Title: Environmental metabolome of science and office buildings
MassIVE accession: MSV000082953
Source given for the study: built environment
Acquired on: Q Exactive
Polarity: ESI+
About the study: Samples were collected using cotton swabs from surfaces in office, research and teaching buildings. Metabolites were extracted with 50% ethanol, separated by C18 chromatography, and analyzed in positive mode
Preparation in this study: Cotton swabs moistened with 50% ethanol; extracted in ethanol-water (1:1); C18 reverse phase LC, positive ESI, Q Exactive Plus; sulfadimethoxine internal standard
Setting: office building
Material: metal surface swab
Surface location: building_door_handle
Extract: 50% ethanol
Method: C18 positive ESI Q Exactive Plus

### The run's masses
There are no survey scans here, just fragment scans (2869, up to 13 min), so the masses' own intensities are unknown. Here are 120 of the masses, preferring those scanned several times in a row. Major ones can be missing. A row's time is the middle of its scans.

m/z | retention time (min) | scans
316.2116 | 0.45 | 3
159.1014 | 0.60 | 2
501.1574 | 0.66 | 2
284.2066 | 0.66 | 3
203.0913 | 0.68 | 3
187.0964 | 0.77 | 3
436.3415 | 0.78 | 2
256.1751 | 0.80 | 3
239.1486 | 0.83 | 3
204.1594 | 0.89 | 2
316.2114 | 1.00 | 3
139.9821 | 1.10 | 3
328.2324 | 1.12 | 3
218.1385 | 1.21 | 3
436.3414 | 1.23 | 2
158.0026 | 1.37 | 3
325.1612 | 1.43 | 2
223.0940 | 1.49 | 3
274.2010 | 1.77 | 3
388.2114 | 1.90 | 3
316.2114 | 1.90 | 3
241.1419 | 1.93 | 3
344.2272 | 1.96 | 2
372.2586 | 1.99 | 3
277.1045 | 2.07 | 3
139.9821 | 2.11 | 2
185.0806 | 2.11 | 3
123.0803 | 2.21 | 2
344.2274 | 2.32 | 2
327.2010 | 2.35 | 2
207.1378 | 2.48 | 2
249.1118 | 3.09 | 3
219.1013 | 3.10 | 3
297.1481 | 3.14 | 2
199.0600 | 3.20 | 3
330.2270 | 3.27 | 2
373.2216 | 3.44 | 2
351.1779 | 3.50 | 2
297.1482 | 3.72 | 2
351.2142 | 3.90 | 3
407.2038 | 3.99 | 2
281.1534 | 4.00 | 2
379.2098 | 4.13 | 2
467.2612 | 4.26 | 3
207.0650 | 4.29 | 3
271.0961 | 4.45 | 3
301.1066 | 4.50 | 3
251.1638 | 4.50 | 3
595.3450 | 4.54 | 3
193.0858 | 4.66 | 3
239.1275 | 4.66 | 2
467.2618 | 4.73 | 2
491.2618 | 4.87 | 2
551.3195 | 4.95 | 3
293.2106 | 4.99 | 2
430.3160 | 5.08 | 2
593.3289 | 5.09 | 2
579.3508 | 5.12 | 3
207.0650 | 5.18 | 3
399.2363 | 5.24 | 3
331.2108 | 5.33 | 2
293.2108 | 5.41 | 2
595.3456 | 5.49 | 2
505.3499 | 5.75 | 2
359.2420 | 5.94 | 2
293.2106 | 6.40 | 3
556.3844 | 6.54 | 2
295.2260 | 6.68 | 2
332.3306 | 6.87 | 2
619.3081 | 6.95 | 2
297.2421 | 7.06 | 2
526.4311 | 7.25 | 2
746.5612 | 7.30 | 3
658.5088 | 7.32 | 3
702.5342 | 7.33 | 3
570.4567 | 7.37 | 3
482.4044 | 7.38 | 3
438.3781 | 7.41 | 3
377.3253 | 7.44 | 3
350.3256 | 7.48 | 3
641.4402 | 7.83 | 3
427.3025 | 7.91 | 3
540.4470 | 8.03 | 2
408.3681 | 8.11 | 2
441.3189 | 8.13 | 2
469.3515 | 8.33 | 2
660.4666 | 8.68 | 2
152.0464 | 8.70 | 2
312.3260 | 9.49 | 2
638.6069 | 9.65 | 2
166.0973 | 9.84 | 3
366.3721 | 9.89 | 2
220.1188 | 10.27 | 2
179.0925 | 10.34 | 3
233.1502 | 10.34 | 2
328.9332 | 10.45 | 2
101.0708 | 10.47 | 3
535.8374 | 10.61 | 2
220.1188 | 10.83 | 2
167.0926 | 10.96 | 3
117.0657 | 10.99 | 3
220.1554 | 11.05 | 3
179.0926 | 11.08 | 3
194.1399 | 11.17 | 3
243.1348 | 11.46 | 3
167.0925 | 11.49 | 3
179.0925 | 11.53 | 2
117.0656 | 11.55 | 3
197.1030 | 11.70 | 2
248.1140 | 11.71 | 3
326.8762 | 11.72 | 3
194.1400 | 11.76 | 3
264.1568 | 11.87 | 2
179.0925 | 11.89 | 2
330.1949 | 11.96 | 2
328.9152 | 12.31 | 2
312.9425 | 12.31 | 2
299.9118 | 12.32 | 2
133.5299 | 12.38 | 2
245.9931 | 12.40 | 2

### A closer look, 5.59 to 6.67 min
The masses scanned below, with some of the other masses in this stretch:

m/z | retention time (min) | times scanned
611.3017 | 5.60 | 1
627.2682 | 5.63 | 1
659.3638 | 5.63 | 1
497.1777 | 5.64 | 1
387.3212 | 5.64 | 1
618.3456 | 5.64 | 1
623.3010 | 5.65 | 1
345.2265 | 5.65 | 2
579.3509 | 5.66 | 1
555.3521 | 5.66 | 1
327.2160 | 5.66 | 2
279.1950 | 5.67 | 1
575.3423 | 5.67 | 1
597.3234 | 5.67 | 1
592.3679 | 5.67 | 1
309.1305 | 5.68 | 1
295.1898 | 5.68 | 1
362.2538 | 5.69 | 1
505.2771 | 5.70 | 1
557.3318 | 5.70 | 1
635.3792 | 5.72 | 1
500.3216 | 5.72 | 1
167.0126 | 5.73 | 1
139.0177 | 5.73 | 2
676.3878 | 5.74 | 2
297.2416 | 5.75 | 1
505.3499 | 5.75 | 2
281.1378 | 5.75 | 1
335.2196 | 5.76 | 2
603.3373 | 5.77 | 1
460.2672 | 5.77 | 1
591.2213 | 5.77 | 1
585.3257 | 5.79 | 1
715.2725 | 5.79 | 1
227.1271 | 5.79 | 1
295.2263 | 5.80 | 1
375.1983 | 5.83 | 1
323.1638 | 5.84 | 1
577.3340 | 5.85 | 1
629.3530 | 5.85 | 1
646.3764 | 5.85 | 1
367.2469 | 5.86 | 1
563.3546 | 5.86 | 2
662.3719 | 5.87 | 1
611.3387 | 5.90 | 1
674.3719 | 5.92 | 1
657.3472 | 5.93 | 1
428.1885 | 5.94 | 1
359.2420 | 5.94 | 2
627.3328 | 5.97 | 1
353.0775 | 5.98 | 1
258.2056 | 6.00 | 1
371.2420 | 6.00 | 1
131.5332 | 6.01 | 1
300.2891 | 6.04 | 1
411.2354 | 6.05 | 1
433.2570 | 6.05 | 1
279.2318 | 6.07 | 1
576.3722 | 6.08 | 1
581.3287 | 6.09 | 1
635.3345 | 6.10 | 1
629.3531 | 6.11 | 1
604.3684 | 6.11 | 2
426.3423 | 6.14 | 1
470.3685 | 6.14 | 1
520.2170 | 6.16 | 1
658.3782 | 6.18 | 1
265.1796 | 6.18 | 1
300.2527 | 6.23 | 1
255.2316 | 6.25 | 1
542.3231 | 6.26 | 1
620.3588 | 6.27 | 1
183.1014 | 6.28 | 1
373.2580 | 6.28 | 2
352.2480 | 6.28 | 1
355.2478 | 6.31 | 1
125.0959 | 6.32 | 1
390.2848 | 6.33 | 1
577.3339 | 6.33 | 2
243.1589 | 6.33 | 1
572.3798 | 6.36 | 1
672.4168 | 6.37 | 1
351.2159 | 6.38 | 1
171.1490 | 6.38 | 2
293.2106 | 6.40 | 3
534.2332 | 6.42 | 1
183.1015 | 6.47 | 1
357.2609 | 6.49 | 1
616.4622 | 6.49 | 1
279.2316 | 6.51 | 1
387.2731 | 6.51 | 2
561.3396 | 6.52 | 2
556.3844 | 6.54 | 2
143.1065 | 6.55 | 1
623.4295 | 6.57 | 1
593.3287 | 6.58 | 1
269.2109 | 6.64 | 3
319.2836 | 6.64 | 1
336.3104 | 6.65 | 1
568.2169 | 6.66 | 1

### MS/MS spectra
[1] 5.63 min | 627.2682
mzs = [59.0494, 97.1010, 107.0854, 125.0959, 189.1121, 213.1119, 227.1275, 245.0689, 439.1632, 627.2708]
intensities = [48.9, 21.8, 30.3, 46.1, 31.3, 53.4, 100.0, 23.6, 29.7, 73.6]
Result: By mass alone: 125.0959 C8H13O+, 107.0854 C8H11+, 97.1010 C7H13+, 59.0494 C3H7O+.

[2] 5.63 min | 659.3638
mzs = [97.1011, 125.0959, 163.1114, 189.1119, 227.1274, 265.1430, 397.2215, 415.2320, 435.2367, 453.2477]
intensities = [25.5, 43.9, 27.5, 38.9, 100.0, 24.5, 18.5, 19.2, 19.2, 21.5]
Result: Formula candidates: C33H55O13+, score 0.56. Top candidate: [M+H]+ of C33H54O13. Assuming C33H55O13+: peaks explained: 453.2477 C24H37O8+, 435.2367 C24H35O7+, 415.2320 C21H35O8+, 397.2215 C21H33O7+, 265.1430 C15H21O4+, 227.1274 C12H19O4+, 189.1119 C9H17O4+, 163.1114 C11H15O+, 125.0959 C8H13O+, 97.1011 C7H13+.

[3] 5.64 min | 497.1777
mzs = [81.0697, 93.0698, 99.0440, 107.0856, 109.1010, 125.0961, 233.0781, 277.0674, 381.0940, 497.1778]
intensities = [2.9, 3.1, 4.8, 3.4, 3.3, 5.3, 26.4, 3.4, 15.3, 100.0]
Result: Ion formula probably C25H30NaO9+. A better scan would help confirm this. Estimated probability 0.81.
Peak formulas, by exact mass:
- 81.0697 C6H9+
- 93.0698 C7H9+
- 99.0440 C5H7O2+
- 107.0856 C8H11+
- 109.1010 C8H13+
- 125.0961 C8H13O+
- 233.0781 C11H14NaO4+
- 277.0674 C12H14NaO6+
- 381.0940 C19H18NaO7+ (loss of C6H12O2)
- 497.1778 precursor

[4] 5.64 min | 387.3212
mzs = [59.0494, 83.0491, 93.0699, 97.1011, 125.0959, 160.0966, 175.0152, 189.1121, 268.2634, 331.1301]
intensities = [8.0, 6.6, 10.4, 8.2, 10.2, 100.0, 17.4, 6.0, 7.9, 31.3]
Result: Ion formula probably C21H43N2O4+. A better scan would help confirm this. Estimated probability 0.84.
Peak formulas, by exact mass:
- 59.0494 C3H7O+
- 83.0491 C5H7O+
- 93.0699 C7H9+
- 97.1011 C7H13+
- 125.0959 C8H13O+
- 160.0966 C7H14NO3+
- 189.1121 C9H17O4+ (loss of C12H26N2)
- 268.2634 C17H34NO+ (loss of C4H9NO3)

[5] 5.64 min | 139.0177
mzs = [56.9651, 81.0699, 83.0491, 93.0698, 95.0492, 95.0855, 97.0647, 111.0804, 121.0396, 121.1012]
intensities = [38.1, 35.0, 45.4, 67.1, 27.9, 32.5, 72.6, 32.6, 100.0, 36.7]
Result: Unassigned.

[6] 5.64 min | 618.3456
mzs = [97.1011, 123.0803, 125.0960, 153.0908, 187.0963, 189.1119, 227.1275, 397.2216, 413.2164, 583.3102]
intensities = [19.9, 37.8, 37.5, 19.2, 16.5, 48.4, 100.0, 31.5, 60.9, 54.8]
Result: Formula candidates: C30H52NO12+, score 0.22. By mass alone: 125.0960 C8H13O+, 123.0803 C8H11O+, 97.1011 C7H13+.

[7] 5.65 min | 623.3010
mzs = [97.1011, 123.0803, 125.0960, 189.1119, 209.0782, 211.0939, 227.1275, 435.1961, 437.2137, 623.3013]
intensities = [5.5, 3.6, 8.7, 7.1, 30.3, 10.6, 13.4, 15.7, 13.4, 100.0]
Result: Ion formula probably C30H48NaO12+. Estimated probability 0.58.
Peak formulas, by exact mass:
- 97.1011 C7H13+
- 123.0803 C8H11O+
- 125.0960 C8H13O+
- 189.1119 C9H17O4+
- 209.0782 C9H14NaO4+
- 211.0939 C9H16NaO4+
- 227.1275 C12H19O4+
- 437.2137 C21H34NaO8+ (loss of C9H14O4)
- 623.3013 precursor

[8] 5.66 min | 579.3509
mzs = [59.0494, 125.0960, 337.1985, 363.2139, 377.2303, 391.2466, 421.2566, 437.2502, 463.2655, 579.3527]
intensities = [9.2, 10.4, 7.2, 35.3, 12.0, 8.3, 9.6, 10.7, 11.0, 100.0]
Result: By mass alone: 125.0960 C8H13O+, 59.0494 C3H7O+.

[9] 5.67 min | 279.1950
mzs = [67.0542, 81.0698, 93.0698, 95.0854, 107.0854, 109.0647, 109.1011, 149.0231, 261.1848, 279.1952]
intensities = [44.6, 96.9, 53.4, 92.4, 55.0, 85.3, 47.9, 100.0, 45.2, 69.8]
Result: Composition C17H27O3+; not identified further. Estimated probability 1.00.
Peak formulas, by exact mass:
- 67.0542 C5H7+
- 81.0698 C6H9+ (loss of C11H18O3)
- 93.0698 C7H9+ (loss of C10H18O3)
- 95.0854 C7H11+ (loss of C10H16O3)
- 107.0854 C8H11+ (loss of C9H16O3)
- 109.0647 C7H9O+ (loss of C10H18O2)
- 109.1011 C8H13+ (loss of C9H14O3)
- 261.1848 C17H25O2+ (loss of H2O)
- 279.1952 precursor

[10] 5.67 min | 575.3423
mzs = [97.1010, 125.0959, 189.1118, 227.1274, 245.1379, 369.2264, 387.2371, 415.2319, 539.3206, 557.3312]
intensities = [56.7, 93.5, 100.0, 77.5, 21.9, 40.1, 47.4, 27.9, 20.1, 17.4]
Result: Ion formula probably C29H51O11+.
Peak formulas, by exact mass:
- 97.1010 C7H13+
- 125.0959 C8H13O+
- 189.1118 C9H17O4+
- 227.1274 C12H19O4+
- 245.1379 C12H21O5+
- 369.2264 C20H33O6+
- 387.2371 C20H35O7+ (loss of C9H16O4)
- 415.2319 C21H35O8+ (loss of C8H16O3)
- 539.3206 C29H47O9+ (loss of 2 H2O)
- 557.3312 C29H49O10+ (loss of H2O)

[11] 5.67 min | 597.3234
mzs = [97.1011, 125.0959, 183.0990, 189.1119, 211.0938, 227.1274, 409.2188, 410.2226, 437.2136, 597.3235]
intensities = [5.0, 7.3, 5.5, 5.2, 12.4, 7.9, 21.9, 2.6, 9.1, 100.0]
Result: Ion formula probably C29H50NaO11+.
Peak formulas, by exact mass:
- 97.1011 C7H13+
- 125.0959 C8H13O+
- 183.0990 C8H16NaO3+
- 189.1119 C9H17O4+
- 211.0938 C9H16NaO4+
- 227.1274 C12H19O4+
- 409.2188 C20H34NaO7+ (loss of C9H16O4)
- 437.2136 C21H34NaO8+ (loss of C8H16O3)
- 597.3235 precursor

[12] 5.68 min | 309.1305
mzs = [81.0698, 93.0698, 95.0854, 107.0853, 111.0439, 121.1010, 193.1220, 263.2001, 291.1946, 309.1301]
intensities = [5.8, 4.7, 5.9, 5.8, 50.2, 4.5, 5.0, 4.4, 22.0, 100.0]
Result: Ion formula probably C14H22NaO6+. A better scan would help confirm this. Estimated probability 0.80.
Peak formulas, by exact mass:
- 81.0698 C6H9+
- 93.0698 C7H9+
- 95.0854 C7H11+
- 107.0853 C8H11+
- 111.0439 C6H7O2+ (loss of C8H15NaO4)
- 121.1010 C9H13+ (loss of C5H9NaO6)
- 193.1220 C12H17O2+ (loss of C2H5NaO4)
- 309.1301 precursor

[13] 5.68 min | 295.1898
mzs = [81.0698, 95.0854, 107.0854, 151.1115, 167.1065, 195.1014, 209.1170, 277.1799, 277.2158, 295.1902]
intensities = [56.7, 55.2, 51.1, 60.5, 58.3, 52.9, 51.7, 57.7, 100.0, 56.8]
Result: Composition C17H27O4+; not identified further. Estimated probability 1.00.
Peak formulas, by exact mass:
- 81.0698 C6H9+
- 95.0854 C7H11+
- 107.0854 C8H11+ (loss of C9H16O4)
- 151.1115 C10H15O+ (loss of C7H12O3)
- 167.1065 C10H15O2+ (loss of C7H12O2)
- 195.1014 C11H15O3+ (loss of C6H12O)
- 209.1170 C12H17O3+ (loss of C5H10O)
- 277.1799 C17H25O3+ (loss of H2O)
- 295.1902 precursor

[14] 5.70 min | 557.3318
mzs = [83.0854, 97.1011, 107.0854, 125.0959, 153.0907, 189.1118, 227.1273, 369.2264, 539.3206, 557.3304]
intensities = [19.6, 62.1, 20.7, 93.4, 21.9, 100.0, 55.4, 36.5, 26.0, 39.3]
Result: Ion formula probably C29H49O10+. A better scan would help confirm this. Estimated probability 0.89.
Peak formulas, by exact mass:
- 83.0854 C6H11+
- 97.1011 C7H13+
- 107.0854 C8H11+
- 125.0959 C8H13O+
- 153.0907 C9H13O2+
- 189.1118 C9H17O4+
- 227.1273 C12H19O4+
- 369.2264 C20H33O6+ (loss of C9H16O4)
- 539.3206 C29H47O9+ (loss of H2O)
- 557.3304 precursor

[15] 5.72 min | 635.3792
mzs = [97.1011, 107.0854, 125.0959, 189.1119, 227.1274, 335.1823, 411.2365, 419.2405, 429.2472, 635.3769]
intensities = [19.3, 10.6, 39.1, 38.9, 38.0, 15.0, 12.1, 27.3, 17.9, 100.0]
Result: By mass alone: 125.0959 C8H13O+, 107.0854 C8H11+, 97.1011 C7H13+.

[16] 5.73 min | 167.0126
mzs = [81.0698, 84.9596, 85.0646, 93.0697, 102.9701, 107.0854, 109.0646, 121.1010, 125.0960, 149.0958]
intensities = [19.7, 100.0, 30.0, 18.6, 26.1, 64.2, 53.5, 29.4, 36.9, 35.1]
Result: Probably not a sample metabolite as such: calcium adduct ion, CaC5H7N2O2+. A better scan would help confirm this. Estimated probability 0.87.

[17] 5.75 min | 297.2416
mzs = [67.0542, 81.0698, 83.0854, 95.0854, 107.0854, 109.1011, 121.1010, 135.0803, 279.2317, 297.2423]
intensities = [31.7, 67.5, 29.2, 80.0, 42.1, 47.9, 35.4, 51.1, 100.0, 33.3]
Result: A weak lead: FA 18:2;O, C18H32O3, [M+H]+. Estimated probability 0.53.
Peak formulas, by exact mass:
- 67.0542 C5H7+
- 81.0698 C6H9+
- 83.0854 C6H11+
- 95.0854 C7H11+
- 107.0854 C8H11+ (loss of C10H22O3)
- 109.1011 C8H13+ (loss of C10H20O3)
- 121.1010 C9H13+ (loss of C9H20O3)
- 135.0803 C9H11O+
- 279.2317 C18H31O2+ (loss of H2O)
- 297.2423 precursor

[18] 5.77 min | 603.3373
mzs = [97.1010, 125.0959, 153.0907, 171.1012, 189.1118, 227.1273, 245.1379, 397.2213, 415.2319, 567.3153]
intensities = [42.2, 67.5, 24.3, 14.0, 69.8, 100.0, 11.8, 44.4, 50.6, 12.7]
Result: Ion formula probably C30H51O12+.
Peak formulas, by exact mass:
- 97.1010 C7H13+
- 125.0959 C8H13O+
- 153.0907 C9H13O2+
- 171.1012 C9H15O3+
- 189.1118 C9H17O4+
- 227.1273 C12H19O4+
- 245.1379 C12H21O5+
- 397.2213 C21H33O7+
- 415.2319 C21H35O8+ (loss of C9H16O4)
- 567.3153 C30H47O10+ (loss of 2 H2O)

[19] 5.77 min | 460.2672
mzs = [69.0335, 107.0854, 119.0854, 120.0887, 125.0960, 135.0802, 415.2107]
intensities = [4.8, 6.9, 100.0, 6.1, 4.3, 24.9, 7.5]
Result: Ion formula probably C25H35N5NaO2+. A better scan would help confirm this. Estimated probability 0.81.
Peak formulas, by exact mass:
- 69.0335 C4H5O+
- 107.0854 C8H11+
- 119.0854 C9H11+
- 125.0960 C8H13O+
- 135.0802 C9H11O+
- 415.2107 C23H28N4NaO2+ (loss of C2H7N)

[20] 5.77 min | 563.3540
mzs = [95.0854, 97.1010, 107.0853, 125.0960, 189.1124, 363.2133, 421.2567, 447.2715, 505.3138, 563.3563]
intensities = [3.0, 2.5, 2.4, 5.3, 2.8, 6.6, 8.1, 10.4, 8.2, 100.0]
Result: Ion formula probably C30H52NaO8+. Estimated probability 0.57.
Peak formulas, by exact mass:
- 95.0854 C7H11+
- 97.1010 C7H13+
- 107.0853 C8H11+
- 125.0960 C8H13O+
- 189.1124 C9H17O4+
- 363.2133 C19H32NaO5+
- 447.2715 C24H40NaO6+ (loss of C6H12O2)
- 563.3563 precursor

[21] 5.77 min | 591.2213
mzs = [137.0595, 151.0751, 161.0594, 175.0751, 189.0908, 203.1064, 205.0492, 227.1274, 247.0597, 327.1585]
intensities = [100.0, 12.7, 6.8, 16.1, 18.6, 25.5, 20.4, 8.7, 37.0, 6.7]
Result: Formula candidates: C33H35O10+, score 0.79. Top candidate: [M+H]+ of C33H34O10. Assuming C33H35O10+: peaks explained: 327.1585 C20H23O4+, 247.0597 C13H11O5+, 227.1274 C12H19O4+, 205.0492 C11H9O4+, 203.1064 C13H15O2+, 189.0908 C12H13O2+, 175.0751 C11H11O2+, 161.0594 C10H9O2+, 151.0751 C9H11O2+, 137.0595 C8H9O2+.

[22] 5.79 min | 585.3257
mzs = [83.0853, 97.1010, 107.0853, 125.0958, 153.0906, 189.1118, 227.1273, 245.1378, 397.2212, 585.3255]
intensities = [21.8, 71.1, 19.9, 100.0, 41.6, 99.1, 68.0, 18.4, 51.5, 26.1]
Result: Ion formula probably C30H49O11+. Estimated probability 0.88.
Peak formulas, by exact mass:
- 83.0853 C6H11+
- 97.1010 C7H13+
- 107.0853 C8H11+
- 125.0958 C8H13O+
- 153.0906 C9H13O2+
- 189.1118 C9H17O4+
- 227.1273 C12H19O4+
- 245.1378 C12H21O5+
- 397.2212 C21H33O7+ (loss of C9H16O4)
- 585.3255 precursor

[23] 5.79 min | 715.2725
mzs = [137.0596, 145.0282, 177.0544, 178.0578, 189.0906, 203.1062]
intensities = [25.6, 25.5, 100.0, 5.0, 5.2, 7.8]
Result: Ion formula probably C40H43O12+. Estimated probability 0.88. Class: Dibenzylbutane lignans.
Peak formulas, by exact mass:
- 137.0596 C8H9O2+
- 145.0282 C9H5O2+
- 177.0544 C10H9O3+
- 189.0906 C12H13O2+
- 203.1062 C13H15O2+

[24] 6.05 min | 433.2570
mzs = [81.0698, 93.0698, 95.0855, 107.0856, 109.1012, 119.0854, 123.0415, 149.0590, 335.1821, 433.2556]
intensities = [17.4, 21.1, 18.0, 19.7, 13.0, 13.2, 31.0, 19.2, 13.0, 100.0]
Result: Likely formula C23H38O6 ([M+Na]+, ion C23H38NaO6+). Estimated probability 0.95.
Peak formulas, by exact mass:
- 81.0698 C6H9+
- 93.0698 C7H9+
- 95.0855 C7H11+
- 107.0856 C8H11+
- 109.1012 C8H13+
- 119.0854 C9H11+
- 123.0415 C5H8NaO2+
- 149.0590 C9H9O2+
- 335.1821 C17H28NaO5+ (loss of C6H10O)
- 433.2556 precursor

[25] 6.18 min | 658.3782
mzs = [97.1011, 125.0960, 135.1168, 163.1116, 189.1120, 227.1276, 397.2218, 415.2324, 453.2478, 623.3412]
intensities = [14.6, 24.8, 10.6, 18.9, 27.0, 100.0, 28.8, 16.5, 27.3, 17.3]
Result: Composition C33H56NO12+; not identified further. This ion alone may not settle the call. Estimated probability 0.91.
Peak formulas, by exact mass:
- 97.1011 C7H13+
- 125.0960 C8H13O+
- 135.1168 C10H15+
- 163.1116 C11H15O+
- 189.1120 C9H17O4+
- 227.1276 C12H19O4+
- 397.2218 C21H33O7+
- 415.2324 C21H35O8+
- 453.2478 C24H37O8+
- 623.3412 C33H51O11+ (loss of H2O + NH3)

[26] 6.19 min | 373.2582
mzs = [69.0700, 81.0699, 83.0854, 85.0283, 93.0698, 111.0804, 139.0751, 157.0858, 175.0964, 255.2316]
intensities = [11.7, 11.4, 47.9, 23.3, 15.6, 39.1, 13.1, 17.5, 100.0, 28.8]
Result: Likely formula C20H36O6 ([M+H]+, ion C20H37O6+). Estimated probability 0.97. Class: Fatty Acyls.
Peak formulas, by exact mass:
- 69.0700 C5H9+
- 81.0699 C6H9+
- 83.0854 C6H11+
- 85.0283 C4H5O2+
- 93.0698 C7H9+
- 111.0804 C7H11O+
- 139.0751 C8H11O2+
- 157.0858 C8H13O3+
- 175.0964 C8H15O4+ (loss of C12H22O2)
- 255.2316 C16H31O2+ (loss of C4H6O4)
Ranked candidates for C20H36O6 [M+H]+:
- O=C(O)CCCCCCCCCCCOC(=O)CCCCCCC(=O)O (in silico): 9%
- CCCCCCCCCCC(OC(=O)CCCCCCC(=O)O)C(=O)O (in silico): 3%
- other: 88%

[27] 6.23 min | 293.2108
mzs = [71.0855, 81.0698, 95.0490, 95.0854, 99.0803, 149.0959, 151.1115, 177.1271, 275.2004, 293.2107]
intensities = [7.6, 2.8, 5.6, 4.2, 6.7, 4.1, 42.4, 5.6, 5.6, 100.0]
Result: Composition C18H29O3+; not identified further. Estimated probability 1.00.
Peak formulas, by exact mass:
- 71.0855 C5H11+
- 81.0698 C6H9+
- 95.0490 C6H7O+ (loss of C12H22O2)
- 95.0854 C7H11+ (loss of C11H18O3)
- 99.0803 C6H11O+ (loss of C12H18O2)
- 149.0959 C10H13O+ (loss of C8H16O2)
- 151.1115 C10H15O+ (loss of C8H14O2)
- 177.1271 C12H17O+ (loss of C6H12O2)
- 275.2004 C18H27O2+ (loss of H2O)
- 293.2107 precursor

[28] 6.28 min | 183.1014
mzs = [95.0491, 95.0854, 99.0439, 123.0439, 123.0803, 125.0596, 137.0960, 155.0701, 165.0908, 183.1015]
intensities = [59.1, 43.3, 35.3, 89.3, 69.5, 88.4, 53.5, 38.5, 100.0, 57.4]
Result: Composition C10H15O3+; not identified further. Estimated probability 1.00.
Peak formulas, by exact mass:
- 95.0491 C6H7O+ (loss of C4H8O2)
- 95.0854 C7H11+ (loss of C3H4O3)
- 99.0439 C5H7O2+ (loss of C5H8O)
- 123.0439 C7H7O2+ (loss of C3H8O)
- 123.0803 C8H11O+ (loss of C2H4O2)
- 125.0596 C7H9O2+ (loss of C3H6O)
- 137.0960 C9H13O+ (loss of CH2O2)
- 155.0701 C8H11O3+ (loss of C2H4)
- 165.0908 C10H13O2+ (loss of H2O)
- 183.1015 precursor

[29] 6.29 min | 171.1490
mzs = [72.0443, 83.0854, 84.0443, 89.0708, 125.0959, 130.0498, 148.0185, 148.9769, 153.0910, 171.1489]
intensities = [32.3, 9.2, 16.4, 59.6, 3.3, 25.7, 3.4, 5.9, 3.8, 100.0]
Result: Likely formula C9H18N2O ([M+H]+, ion C9H19N2O+). Estimated probability 0.92.
Peak formulas, by exact mass:
- 72.0443 C3H6NO+ (loss of C6H13N)
- 83.0854 C6H11+ (loss of C3H8N2O)
- 84.0443 C4H6NO+ (loss of C5H13N)
- 89.0708 C3H9N2O+ (loss of C6H10)
- 125.0959 C8H13O+ (loss of CH6N2)
- 171.1489 precursor
Ranked candidates for C9H18N2O [M+H]+:
- 3-Cyclohexyl-1,1-dimethylurea, CN(C)C(=O)NC1CCCCC1: 14%
- other: 86%

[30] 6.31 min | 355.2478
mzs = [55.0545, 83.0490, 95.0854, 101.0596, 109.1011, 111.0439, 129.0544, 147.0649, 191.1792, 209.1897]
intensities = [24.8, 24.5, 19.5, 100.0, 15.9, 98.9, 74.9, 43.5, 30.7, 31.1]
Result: Comes out with scan 26, and the two masses fit one molecule, C20H36O6, as [M+H]+ there and [M+H-H2O]+ here. The ion is then C20H35O5+.
Peak formulas, by exact mass:
- 55.0545 C4H7+
- 83.0490 C5H7O+
- 95.0854 C7H11+
- 101.0596 C5H9O2+
- 109.1011 C8H13+
- 111.0439 C6H7O2+
- 129.0544 C6H9O3+
- 147.0649 C6H11O4+
- 191.1792 C14H23+ (loss of C6H12O5)

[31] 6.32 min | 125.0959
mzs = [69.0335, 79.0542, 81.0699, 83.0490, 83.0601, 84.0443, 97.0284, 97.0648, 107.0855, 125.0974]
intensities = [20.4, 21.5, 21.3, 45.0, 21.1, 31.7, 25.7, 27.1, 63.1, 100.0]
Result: Composition C8H13O+; not identified further. Estimated probability 0.99.
Peak formulas, by exact mass:
- 69.0335 C4H5O+ (loss of C4H8)
- 79.0542 C6H7+ (loss of C2H6O)
- 81.0699 C6H9+ (loss of C2H4O)
- 83.0490 C5H7O+ (loss of C3H6)
- 97.0648 C6H9O+ (loss of C2H4)
- 107.0855 C8H11+ (loss of H2O)
Ranked candidates for C8H12O [M+H]+:
- 2,4-Octadienal, CCCC=CC=CC=O: 13%
- 5-ethyl-4-methylcyclopent-2-en-1-one, CCC1C(=O)C=CC1C: 9%
- 2-butylfuran, CCCCc1ccco1: 7%
- other: 71%

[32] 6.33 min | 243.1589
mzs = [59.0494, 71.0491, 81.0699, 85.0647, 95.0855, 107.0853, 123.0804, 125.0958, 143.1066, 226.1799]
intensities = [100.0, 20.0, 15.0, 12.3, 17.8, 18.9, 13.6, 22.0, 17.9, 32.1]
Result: Composition C13H23O4+; not identified further. Estimated probability 0.96.
Peak formulas, by exact mass:
- 59.0494 C3H7O+ (loss of C10H16O3)
- 71.0491 C4H7O+ (loss of C9H16O3)
- 81.0699 C6H9+ (loss of C7H14O4)
- 85.0647 C5H9O+ (loss of C8H14O3)
- 95.0855 C7H11+ (loss of C6H12O4)
- 107.0853 C8H11+ (loss of C5H12O4)
- 123.0804 C8H11O+ (loss of C5H12O3)
- 125.0958 C8H13O+ (loss of C5H10O3)
- 143.1066 C8H15O2+ (loss of C5H8O2)

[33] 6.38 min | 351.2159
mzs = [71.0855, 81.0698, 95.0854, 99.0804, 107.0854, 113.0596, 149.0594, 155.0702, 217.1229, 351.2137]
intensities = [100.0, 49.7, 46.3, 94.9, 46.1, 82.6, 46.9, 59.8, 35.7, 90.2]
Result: Composition C20H31O5+; not identified further. Estimated probability 0.99.
Peak formulas, by exact mass:
- 71.0855 C5H11+
- 81.0698 C6H9+
- 95.0854 C7H11+
- 99.0804 C6H11O+
- 107.0854 C8H11+
- 113.0596 C6H9O2+
- 149.0594 C9H9O2+
- 155.0702 C8H11O3+ (loss of C12H20O2)
- 217.1229 C14H17O2+ (loss of C6H14O3)
- 351.2137 precursor

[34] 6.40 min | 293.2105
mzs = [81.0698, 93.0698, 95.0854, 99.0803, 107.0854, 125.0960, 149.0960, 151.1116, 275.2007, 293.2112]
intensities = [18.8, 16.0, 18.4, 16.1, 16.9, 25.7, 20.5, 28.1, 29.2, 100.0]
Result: Composition C18H29O3+; not identified further. Estimated probability 1.00.
Peak formulas, by exact mass:
- 81.0698 C6H9+
- 93.0698 C7H9+
- 95.0854 C7H11+ (loss of C11H18O3)
- 99.0803 C6H11O+ (loss of C12H18O2)
- 107.0854 C8H11+ (loss of C10H18O3)
- 125.0960 C8H13O+ (loss of C10H16O2)
- 149.0960 C10H13O+ (loss of C8H16O2)
- 151.1116 C10H15O+ (loss of C8H14O2)
- 275.2007 C18H27O2+ (loss of H2O)
- 293.2112 precursor

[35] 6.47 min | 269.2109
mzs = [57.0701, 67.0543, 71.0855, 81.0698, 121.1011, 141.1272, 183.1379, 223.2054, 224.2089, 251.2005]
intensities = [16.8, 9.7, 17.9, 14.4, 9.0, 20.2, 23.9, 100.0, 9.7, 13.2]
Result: Likely formula C16H28O3 ([M+H]+, ion C16H29O3+). Estimated probability 0.83.
Peak formulas, by exact mass:
- 57.0701 C4H9+
- 67.0543 C5H7+
- 71.0855 C5H11+ (loss of C11H18O3)
- 81.0698 C6H9+ (loss of C10H20O3)
- 121.1011 C9H13+ (loss of C7H16O3)
- 141.1272 C9H17O+ (loss of C7H12O2)
- 183.1379 C11H19O2+ (loss of C5H10O)
- 223.2054 C15H27O+ (loss of CH2O2)
- 251.2005 C16H27O2+ (loss of H2O)

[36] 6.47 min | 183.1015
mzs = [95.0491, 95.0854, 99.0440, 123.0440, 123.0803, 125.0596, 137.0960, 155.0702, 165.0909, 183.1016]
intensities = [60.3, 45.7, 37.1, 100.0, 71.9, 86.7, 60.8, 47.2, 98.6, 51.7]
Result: Composition C10H15O3+; not identified further. Estimated probability 1.00.
Peak formulas, by exact mass:
- 95.0491 C6H7O+ (loss of C4H8O2)
- 95.0854 C7H11+ (loss of C3H4O3)
- 99.0440 C5H7O2+ (loss of C5H8O)
- 123.0440 C7H7O2+ (loss of C3H8O)
- 123.0803 C8H11O+ (loss of C2H4O2)
- 125.0596 C7H9O2+ (loss of C3H6O)
- 137.0960 C9H13O+ (loss of CH2O2)
- 155.0702 C8H11O3+ (loss of C2H4)
- 165.0909 C10H13O2+ (loss of H2O)
- 183.1016 precursor

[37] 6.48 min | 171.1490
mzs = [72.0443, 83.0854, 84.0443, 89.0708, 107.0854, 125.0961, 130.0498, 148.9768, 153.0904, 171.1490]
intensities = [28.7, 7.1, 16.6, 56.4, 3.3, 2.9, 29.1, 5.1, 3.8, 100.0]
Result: Likely formula C9H18N2O ([M+H]+, ion C9H19N2O+). Estimated probability 0.92.
Peak formulas, by exact mass:
- 72.0443 C3H6NO+ (loss of C6H13N)
- 83.0854 C6H11+ (loss of C3H8N2O)
- 84.0443 C4H6NO+ (loss of C5H13N)
- 89.0708 C3H9N2O+ (loss of C6H10)
- 107.0854 C8H11+
- 125.0961 C8H13O+ (loss of CH6N2)
- 171.1490 precursor
Ranked candidates for C9H18N2O [M+H]+:
- 3-Cyclohexyl-1,1-dimethylurea, CN(C)C(=O)NC1CCCCC1: 14%
- other: 86%

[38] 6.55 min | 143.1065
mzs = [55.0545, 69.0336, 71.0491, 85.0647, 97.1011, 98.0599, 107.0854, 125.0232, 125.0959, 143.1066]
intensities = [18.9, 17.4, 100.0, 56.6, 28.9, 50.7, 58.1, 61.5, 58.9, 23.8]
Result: Composition C8H15O2+; not identified further. Estimated probability 1.00.
Peak formulas, by exact mass:
- 55.0545 C4H7+ (loss of C4H8O2)
- 69.0336 C4H5O+ (loss of C4H10O)
- 71.0491 C4H7O+ (loss of C4H8O)
- 85.0647 C5H9O+ (loss of C3H6O)
- 97.1011 C7H13+ (loss of CH2O2)
- 107.0854 C8H11+ (loss of 2 H2O)
- 125.0959 C8H13O+ (loss of H2O)
- 143.1066 precursor

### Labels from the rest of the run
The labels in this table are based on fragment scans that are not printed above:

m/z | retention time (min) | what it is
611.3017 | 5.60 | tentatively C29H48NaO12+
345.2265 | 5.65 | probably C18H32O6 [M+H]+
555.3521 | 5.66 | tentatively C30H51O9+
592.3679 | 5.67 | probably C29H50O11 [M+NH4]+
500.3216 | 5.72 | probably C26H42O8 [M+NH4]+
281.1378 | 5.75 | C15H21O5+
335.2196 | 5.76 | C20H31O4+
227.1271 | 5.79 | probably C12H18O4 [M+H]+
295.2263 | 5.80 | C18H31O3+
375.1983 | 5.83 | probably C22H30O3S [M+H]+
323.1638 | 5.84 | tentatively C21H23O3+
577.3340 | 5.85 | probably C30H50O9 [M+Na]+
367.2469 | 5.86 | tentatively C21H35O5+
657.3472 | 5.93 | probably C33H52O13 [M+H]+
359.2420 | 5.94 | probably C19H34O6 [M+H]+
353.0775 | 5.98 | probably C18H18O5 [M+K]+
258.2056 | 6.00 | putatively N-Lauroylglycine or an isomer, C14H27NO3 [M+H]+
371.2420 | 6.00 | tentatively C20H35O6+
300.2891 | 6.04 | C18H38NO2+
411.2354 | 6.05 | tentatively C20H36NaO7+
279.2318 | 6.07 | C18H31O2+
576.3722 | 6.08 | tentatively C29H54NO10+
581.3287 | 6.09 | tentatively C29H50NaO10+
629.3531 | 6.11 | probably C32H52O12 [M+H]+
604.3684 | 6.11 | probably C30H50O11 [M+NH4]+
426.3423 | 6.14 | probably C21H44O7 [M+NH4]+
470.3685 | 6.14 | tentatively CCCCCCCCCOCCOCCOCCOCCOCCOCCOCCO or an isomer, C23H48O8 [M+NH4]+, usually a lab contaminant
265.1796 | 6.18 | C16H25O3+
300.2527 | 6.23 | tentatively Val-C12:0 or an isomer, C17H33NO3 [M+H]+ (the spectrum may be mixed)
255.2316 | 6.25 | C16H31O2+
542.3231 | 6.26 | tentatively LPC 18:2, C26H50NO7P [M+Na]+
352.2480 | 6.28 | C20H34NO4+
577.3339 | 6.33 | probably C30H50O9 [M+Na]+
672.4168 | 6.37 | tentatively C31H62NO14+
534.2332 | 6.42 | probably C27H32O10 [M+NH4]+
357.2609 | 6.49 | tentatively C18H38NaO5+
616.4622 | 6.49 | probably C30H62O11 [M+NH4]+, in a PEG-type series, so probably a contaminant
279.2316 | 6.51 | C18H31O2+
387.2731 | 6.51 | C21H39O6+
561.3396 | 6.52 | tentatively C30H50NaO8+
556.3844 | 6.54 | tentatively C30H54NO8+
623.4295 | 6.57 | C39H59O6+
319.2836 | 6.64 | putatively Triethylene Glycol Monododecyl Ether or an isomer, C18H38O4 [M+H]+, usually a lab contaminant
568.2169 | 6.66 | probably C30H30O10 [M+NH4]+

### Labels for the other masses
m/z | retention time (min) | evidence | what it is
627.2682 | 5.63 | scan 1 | not assigned
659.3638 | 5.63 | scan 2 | not assigned
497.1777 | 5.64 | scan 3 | tentatively C25H30NaO9+
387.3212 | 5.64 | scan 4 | tentatively C21H43N2O4+
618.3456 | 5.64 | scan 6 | not assigned
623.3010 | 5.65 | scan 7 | tentatively C30H48NaO12+
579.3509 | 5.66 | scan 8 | not assigned
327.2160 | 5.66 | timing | probably [M+H-H2O]+ of the molecule that gives 345.2265 (C18H32O6)
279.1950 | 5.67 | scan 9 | C17H27O3+
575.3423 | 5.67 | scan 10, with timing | probably [M+H]+ of the molecule that gives 592.3679 (C29H50O11)
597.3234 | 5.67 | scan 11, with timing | probably [M+Na]+ of the molecule that gives 592.3679 (C29H50O11)
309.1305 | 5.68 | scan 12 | tentatively C14H22NaO6+
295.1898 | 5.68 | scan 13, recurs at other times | C17H27O4+ (perhaps background, or a peak's tail)
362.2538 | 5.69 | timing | probably [M+NH4]+ of the molecule that gives 345.2265 (C18H32O6)
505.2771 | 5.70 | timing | probably [M+Na]+ of the molecule that gives 500.3216 (C26H42O8)
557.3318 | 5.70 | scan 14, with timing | probably [M+H-H2O]+ of the molecule that gives 592.3679 (C29H50O11)
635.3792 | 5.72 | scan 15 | not assigned
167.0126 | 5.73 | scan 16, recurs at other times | probably a calcium adduct ion (perhaps background, or a peak's tail)
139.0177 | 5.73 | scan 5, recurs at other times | not assigned (perhaps background, or a peak's tail)
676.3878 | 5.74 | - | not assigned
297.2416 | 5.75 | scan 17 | tentatively FA 18:2;O, C18H32O3 [M+H]+
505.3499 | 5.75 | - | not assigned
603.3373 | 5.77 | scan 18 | tentatively C30H51O12+
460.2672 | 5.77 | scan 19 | tentatively C25H35N5NaO2+
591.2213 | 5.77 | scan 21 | not assigned
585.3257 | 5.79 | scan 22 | tentatively C30H49O11+
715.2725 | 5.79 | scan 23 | tentatively C40H43O12+
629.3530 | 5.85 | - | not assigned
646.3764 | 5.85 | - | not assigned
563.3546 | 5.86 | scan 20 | tentatively C30H52NaO8+
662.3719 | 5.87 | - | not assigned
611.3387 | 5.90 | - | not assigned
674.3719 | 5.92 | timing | probably [M+NH4]+ of the molecule that gives 657.3472 (C33H52O13)
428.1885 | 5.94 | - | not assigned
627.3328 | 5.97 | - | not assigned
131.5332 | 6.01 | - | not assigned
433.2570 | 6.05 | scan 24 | probably C23H38O6 [M+Na]+
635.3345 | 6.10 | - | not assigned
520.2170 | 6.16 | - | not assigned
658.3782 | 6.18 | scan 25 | probably C33H56NO12+
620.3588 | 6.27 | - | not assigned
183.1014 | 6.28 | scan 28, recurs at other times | C10H15O3+ (perhaps background, or a peak's tail)
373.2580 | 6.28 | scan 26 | probably C20H36O6 [M+H]+
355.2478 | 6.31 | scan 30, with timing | probably [M+H-H2O]+ of the molecule that gives 373.2580 (C20H36O6)
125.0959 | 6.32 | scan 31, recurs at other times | C8H13O+ (perhaps background, or a peak's tail)
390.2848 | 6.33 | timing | probably [M+NH4]+ of the molecule that gives 373.2580 (C20H36O6)
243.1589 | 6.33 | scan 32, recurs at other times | C13H23O4+ (perhaps background, or a peak's tail)
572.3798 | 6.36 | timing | probably [M+NH4]+ of the molecule that gives 577.3339 (C30H50O9)
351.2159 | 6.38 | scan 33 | C20H31O5+
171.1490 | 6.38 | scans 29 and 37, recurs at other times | probably C9H18N2O [M+H]+ (perhaps background, or a peak's tail)
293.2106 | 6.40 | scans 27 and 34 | C18H29O3+
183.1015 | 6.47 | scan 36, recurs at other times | C10H15O3+ (perhaps background, or a peak's tail)
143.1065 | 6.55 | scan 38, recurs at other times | C8H15O2+ (perhaps background, or a peak's tail)
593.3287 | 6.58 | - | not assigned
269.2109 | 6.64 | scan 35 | probably C16H28O3 [M+H]+
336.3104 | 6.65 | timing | probably [M+NH4]+ of the molecule that gives 319.2836 (putatively Triethylene Glycol Monododecyl Ether or an isomer), usually a lab contaminant

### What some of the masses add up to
- At 5.65 min, 3 masses probably come from one molecule, C18H32O6: 345.2265 [M+H]+, 362.2538 [M+NH4]+ and 327.2160 [M+H-H2O]+.
- At 5.67 min, 4 masses probably come from one molecule, C29H50O11: 592.3679 [M+NH4]+, 575.3423 [M+H]+, 597.3234 [M+Na]+ and 557.3318 [M+H-H2O]+.
- At 5.72 min, 2 masses probably come from one molecule, C26H42O8: 500.3216 [M+NH4]+ and 505.2771 [M+Na]+.
- At 5.93 min, 2 masses probably come from one molecule, C33H52O13: 657.3472 [M+H]+ and 674.3719 [M+NH4]+.
- At 6.28 min, 3 masses probably come from one molecule, C20H36O6: 373.2580 [M+H]+, 390.2848 [M+NH4]+ and 355.2478 [M+H-H2O]+.
- At 6.33 min, 2 masses probably come from one molecule, C30H50O9: 577.3339 [M+Na]+ and 572.3798 [M+NH4]+.
- At 6.64 min, 2 masses probably come from one molecule, putatively Triethylene Glycol Monododecyl Ether or an isomer (C18H38O4), usually a lab contaminant: 319.2836 [M+H]+ and 336.3104 [M+NH4]+.